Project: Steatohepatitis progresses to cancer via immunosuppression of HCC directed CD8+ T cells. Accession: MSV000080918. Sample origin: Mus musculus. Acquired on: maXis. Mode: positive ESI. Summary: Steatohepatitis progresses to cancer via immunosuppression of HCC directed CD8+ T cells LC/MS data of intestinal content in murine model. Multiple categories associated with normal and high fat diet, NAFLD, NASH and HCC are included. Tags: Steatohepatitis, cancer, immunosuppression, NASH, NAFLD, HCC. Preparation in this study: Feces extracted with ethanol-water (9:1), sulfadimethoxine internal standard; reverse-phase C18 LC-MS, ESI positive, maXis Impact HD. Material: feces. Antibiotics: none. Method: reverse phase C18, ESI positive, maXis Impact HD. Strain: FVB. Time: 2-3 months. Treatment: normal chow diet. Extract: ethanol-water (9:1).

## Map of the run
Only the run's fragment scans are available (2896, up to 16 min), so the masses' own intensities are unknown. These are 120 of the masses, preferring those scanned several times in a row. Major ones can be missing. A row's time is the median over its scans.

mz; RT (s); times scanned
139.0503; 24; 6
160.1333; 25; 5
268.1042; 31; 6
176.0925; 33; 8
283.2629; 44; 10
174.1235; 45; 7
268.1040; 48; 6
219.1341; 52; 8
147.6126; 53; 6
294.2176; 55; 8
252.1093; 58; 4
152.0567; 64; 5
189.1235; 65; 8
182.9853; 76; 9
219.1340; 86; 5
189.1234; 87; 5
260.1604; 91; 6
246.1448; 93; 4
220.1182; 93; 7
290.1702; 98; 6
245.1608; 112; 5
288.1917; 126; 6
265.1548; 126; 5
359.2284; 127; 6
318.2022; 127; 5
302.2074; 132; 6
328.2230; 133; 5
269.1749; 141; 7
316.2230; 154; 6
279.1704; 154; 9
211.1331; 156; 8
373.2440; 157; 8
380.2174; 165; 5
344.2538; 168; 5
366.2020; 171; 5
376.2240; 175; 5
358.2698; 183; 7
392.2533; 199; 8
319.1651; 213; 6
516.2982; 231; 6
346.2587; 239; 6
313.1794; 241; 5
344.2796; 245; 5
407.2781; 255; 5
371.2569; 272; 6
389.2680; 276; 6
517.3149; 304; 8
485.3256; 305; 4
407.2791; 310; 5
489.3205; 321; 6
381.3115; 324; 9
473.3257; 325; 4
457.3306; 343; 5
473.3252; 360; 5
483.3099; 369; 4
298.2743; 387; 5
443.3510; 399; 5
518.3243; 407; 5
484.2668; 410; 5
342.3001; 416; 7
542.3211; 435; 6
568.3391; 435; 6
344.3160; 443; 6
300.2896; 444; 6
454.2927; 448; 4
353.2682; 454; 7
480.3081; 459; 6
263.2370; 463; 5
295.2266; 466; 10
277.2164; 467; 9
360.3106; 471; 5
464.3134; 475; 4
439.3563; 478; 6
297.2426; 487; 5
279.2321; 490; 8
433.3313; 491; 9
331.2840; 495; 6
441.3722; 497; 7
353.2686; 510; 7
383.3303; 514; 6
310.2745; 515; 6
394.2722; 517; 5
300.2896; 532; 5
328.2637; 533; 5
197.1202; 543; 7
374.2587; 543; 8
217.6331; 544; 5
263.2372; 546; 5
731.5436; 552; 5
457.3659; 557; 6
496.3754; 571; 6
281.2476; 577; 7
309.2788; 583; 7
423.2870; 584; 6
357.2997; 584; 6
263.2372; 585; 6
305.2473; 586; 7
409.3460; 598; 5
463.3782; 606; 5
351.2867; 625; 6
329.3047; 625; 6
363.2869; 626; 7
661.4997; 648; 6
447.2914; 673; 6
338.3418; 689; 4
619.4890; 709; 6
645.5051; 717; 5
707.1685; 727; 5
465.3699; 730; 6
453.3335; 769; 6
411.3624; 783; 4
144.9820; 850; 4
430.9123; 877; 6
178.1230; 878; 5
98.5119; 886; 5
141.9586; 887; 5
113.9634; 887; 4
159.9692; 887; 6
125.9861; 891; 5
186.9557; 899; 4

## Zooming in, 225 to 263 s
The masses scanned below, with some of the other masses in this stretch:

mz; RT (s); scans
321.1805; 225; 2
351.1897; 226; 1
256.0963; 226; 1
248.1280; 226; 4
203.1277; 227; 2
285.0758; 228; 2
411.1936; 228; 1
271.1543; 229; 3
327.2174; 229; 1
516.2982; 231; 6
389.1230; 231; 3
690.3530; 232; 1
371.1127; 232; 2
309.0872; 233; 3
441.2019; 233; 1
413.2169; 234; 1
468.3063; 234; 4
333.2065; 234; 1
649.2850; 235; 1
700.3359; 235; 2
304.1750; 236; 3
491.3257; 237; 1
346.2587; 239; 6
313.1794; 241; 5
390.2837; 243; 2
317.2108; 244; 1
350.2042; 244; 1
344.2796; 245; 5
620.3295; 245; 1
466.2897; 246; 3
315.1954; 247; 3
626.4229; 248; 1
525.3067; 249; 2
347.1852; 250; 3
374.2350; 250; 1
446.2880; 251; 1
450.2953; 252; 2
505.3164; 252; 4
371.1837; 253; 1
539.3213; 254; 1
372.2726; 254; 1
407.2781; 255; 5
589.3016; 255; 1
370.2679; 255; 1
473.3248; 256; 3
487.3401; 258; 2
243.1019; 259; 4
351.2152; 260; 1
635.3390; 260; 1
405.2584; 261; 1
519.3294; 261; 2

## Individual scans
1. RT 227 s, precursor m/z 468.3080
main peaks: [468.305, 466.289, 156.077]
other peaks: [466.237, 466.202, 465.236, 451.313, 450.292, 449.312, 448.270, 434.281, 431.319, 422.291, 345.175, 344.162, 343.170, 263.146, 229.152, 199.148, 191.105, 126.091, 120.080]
Ion formula probably C24H42N3O6+. This scan alone may not settle the call.

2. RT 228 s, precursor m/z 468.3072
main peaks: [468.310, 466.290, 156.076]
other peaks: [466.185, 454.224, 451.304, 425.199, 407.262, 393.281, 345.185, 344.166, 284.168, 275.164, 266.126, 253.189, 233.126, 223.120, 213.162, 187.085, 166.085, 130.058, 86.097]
Low-mass fragments fit 156.076 C6H10N3O2+, 86.097 C5H12N+.

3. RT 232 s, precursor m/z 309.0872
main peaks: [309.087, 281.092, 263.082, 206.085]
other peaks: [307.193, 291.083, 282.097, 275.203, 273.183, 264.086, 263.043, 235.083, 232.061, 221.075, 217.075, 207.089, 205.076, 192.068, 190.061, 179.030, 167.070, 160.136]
Likely Flazin, O=C(O)c1cc2c([nH]c3ccccc32)c(-c2ccc(CO)o2)n1 (C17H12N2O4, [M+H]+). Likely class: Harmala alkaloids.
Chance of each structure for C17H12N2O4 [M+H]+:
Flazin, O=C(O)c1cc2c([nH]c3ccccc32)c(-c2ccc(CO)o2)n1: 78%
something else: 22%
Peaks:
205.076 C14H9N2+
206.085 C14H10N2+•
217.075 C15H9N2+ (loss of C2H4O4)
232.061 C12H10NO4+ (loss of C5H3N)
263.082 C16H11N2O2+ (loss of CH2O2)
281.092 C16H13N2O3+ (loss of CO)
309.087 C17H13N2O4+ precursor

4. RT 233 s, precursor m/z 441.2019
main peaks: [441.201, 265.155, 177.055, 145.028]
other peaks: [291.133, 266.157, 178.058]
[M+H]+ of Diferuloyl putrescine (C24H28N2O6); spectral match. COc1cc(C=CC(=O)NCCCCNC(=O)C=Cc2ccc(O)c(OC)c2)ccc1O. (Phenols).
Peaks:
145.028 C9H5O2+
177.055 C10H9O3+ feruloyl acylium
265.155 C14H21N2O3+ (*NCCCCNC(=O)C=Cc1ccc(O)c(OC)c1)
441.201 C24H29N2O6+ precursor

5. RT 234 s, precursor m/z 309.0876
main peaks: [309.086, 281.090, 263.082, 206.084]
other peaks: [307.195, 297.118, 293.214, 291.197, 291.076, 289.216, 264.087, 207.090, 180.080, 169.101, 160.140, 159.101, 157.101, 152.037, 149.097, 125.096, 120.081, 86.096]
Likely formula C17H12N2O4 ([M+H]+, ion C17H13N2O4+).

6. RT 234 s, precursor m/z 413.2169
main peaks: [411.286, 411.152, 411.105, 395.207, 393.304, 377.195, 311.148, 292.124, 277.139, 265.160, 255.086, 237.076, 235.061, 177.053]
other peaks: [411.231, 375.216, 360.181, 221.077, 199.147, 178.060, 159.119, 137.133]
Neutral losses: H2O to 395.207, 2 H2O to 377.195. Low-mass fragments fit 137.133 C10H17+.

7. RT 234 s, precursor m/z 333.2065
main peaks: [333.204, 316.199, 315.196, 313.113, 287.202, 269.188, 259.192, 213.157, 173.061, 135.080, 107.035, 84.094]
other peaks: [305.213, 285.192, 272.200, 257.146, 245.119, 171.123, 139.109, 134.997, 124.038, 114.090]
Neutral losses: H2O to 315.196, CH2O2 to 287.202.

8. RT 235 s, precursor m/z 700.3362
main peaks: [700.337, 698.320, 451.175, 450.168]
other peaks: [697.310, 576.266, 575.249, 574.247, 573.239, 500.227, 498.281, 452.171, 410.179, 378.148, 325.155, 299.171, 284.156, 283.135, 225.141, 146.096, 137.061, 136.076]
Level 4: C36H42FN9O5 | [M+H]+.
Peaks:
136.076 C8H10NO+
137.061 C5H10FO3+
146.096 C10H12N+
284.156 C17H19FN3+
500.227 C28H30N5O4+
576.266 C28H34N9O5+
700.337 C36H43FN9O5+ precursor

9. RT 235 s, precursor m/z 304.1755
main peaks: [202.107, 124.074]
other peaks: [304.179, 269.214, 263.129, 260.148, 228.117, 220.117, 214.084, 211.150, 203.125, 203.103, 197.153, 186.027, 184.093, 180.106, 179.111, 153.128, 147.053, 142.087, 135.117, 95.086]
Candidate ion formulas, none certain: C14H26NO6+, score 0.40. Low-mass fragments fit 153.128 C10H17O+, 142.087 C7H12NO2+, 135.117 C10H15+, 95.086 C7H11+.

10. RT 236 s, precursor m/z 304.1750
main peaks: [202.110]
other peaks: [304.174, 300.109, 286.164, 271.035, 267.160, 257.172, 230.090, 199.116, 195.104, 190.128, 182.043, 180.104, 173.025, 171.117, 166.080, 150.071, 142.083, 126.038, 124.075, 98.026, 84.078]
Ion formula probably C15H22N5O2+. The call may need more than this one scan.
Chance of each structure for C15H21N5O2 [M+H]+:
N=C(N)NCCCC1NC(=O)C(Cc2ccccc2)NC1=O: 24%
something else: 76%
Peaks:
124.075 C7H10NO+
202.110 C10H12N5+
304.174 C15H22N5O2+ precursor

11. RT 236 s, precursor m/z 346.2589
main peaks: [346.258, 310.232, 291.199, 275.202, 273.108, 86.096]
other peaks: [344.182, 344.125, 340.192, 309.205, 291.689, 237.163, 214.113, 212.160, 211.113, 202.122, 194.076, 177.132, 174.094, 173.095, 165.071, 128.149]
Ion formula probably C18H36NO5+. This scan alone may not settle the call. Much of the strong signal is not assigned to this ion.

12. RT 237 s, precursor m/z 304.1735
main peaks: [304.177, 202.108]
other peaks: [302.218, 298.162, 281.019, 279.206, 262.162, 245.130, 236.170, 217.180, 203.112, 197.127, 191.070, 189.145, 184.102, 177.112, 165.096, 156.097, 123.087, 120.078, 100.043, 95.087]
Neutral losses: C2H2O to 262.162.

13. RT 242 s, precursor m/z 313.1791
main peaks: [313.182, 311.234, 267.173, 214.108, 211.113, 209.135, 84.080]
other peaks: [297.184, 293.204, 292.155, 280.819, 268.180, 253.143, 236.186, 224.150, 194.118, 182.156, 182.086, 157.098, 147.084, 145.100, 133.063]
Neutral losses: CH2O2 to 267.173. Low-mass fragments fit 145.100 C11H13+, 84.080 C5H10N+.

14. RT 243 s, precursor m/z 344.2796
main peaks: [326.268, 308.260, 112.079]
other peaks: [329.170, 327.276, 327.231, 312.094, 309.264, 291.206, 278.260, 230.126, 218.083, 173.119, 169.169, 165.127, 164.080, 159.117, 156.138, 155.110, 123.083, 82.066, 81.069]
The ion is C19H38NO4+.

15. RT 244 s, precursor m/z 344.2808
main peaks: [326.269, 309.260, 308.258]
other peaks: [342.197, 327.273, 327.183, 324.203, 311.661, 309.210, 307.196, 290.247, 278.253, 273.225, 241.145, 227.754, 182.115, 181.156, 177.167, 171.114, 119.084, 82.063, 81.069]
Ion formula probably C19H38NO4+.

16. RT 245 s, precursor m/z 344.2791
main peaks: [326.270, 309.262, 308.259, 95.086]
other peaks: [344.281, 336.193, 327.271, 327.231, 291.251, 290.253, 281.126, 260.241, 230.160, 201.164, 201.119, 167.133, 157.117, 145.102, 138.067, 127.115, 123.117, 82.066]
The ion is C19H38NO4+.
Peaks:
82.066 C5H8N+
95.086 C7H11+
123.117 C9H15+
145.102 C11H13+
308.259 C19H34NO2+ (loss of 2 H2O)
326.270 C19H36NO3+ (loss of H2O)
344.281 C19H38NO4+ precursor

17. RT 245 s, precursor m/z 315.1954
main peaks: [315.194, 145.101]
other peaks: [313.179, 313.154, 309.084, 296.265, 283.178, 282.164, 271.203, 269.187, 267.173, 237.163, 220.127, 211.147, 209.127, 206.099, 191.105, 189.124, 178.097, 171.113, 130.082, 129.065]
The ion is C20H27O3+.

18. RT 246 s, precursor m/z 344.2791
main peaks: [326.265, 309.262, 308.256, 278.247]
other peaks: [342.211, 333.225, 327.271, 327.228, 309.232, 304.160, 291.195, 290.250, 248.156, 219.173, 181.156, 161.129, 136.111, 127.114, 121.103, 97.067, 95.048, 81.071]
The ion is C19H38NO4+.

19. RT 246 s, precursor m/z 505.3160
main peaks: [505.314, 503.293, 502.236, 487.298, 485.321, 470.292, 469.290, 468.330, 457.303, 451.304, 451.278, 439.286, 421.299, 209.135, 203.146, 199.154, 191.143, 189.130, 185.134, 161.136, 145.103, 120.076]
Ion formula probably C29H45O7+.

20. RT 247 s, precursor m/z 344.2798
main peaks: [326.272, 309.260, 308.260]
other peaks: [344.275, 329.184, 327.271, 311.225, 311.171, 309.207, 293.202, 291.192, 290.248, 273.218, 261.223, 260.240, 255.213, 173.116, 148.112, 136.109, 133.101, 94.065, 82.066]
The ion is C19H38NO4+.

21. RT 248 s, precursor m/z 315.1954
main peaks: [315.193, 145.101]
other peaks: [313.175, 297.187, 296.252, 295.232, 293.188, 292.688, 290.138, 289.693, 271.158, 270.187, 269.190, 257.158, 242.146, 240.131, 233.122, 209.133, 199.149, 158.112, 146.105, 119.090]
The ion is C20H27O3+.

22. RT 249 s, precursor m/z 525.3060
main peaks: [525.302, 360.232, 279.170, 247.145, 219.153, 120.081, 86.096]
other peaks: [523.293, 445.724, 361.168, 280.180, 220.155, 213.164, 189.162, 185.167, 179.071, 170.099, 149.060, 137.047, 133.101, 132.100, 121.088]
Low-mass fragments fit 133.101 C10H13+, 120.081 C8H10N+, 86.096 C5H12N+.

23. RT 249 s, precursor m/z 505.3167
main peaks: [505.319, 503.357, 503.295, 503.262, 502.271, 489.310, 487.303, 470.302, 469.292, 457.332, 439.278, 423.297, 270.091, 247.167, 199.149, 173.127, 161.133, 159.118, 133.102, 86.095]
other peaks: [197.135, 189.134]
Low-mass fragments fit 161.133 C12H17+, 159.118 C12H15+, 133.102 C10H13+.

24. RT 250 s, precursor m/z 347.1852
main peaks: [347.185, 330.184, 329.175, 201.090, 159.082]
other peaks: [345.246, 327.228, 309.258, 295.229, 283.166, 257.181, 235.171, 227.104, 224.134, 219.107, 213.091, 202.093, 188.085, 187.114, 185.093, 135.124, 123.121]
Likely formula C20H26O5 ([M+H]+, ion C20H27O5+).
Peaks:
201.090 C13H13O2+
213.091 C14H13O2+
329.175 C20H25O4+ (loss of H2O)
330.184 C20H26O4+•
347.185 C20H27O5+ precursor

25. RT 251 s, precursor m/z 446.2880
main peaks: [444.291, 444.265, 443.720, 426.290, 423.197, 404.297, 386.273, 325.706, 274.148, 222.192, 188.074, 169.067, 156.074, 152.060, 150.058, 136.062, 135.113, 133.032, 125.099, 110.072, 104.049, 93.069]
Low-mass fragments fit 104.049 C7H6N+, 93.069 C7H9+.

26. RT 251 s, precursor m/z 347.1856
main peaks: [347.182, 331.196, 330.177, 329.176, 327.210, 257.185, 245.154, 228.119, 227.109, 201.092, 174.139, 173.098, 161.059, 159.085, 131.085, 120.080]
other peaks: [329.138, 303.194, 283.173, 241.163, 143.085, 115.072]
Neutral losses: H2O to 329.176. Low-mass fragments fit 143.085 C11H11+, 131.085 C10H11+.

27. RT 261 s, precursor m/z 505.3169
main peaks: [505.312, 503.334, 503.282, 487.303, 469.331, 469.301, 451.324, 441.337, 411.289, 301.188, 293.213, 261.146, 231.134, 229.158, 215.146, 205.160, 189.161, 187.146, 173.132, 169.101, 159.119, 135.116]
Low-mass fragments fit 173.132 C13H17+, 169.101 C13H13+, 135.116 C10H15+.

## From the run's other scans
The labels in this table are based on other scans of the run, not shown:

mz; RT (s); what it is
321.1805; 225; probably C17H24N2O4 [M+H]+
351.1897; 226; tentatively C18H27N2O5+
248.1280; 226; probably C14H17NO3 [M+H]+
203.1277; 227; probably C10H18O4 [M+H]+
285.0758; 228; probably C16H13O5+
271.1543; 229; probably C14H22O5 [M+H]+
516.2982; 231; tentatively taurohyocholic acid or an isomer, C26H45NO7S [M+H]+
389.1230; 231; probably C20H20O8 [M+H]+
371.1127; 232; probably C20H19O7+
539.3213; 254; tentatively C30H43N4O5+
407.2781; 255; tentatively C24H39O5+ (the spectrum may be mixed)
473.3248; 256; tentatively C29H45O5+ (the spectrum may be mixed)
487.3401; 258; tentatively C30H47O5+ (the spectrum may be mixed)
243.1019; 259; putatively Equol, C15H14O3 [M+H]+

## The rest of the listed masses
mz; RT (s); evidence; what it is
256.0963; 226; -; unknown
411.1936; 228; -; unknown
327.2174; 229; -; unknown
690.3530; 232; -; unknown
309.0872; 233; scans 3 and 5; likely Flazin, C17H12N2O4 [M+H]+
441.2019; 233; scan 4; putatively Diferuloyl putrescine, C24H28N2O6 [M+H]+
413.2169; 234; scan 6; unknown
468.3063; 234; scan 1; tentatively C24H42N3O6+
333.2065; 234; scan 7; unknown
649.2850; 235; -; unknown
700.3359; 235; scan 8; probably C36H42FN9O5 [M+H]+
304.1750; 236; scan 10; tentatively C15H22N5O2+
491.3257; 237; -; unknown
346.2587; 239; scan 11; tentatively C18H36NO5+ (the spectrum may be mixed)
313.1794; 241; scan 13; unknown
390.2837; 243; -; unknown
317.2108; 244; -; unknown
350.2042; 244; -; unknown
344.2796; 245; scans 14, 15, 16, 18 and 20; probably C19H38NO4+
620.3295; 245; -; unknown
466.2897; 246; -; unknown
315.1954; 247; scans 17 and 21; probably C20H27O3+
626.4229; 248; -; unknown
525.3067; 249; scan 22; unknown
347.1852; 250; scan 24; probably C20H26O5 [M+H]+
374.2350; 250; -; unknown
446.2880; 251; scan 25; unknown
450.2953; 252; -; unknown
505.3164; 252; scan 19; tentatively C29H45O7+
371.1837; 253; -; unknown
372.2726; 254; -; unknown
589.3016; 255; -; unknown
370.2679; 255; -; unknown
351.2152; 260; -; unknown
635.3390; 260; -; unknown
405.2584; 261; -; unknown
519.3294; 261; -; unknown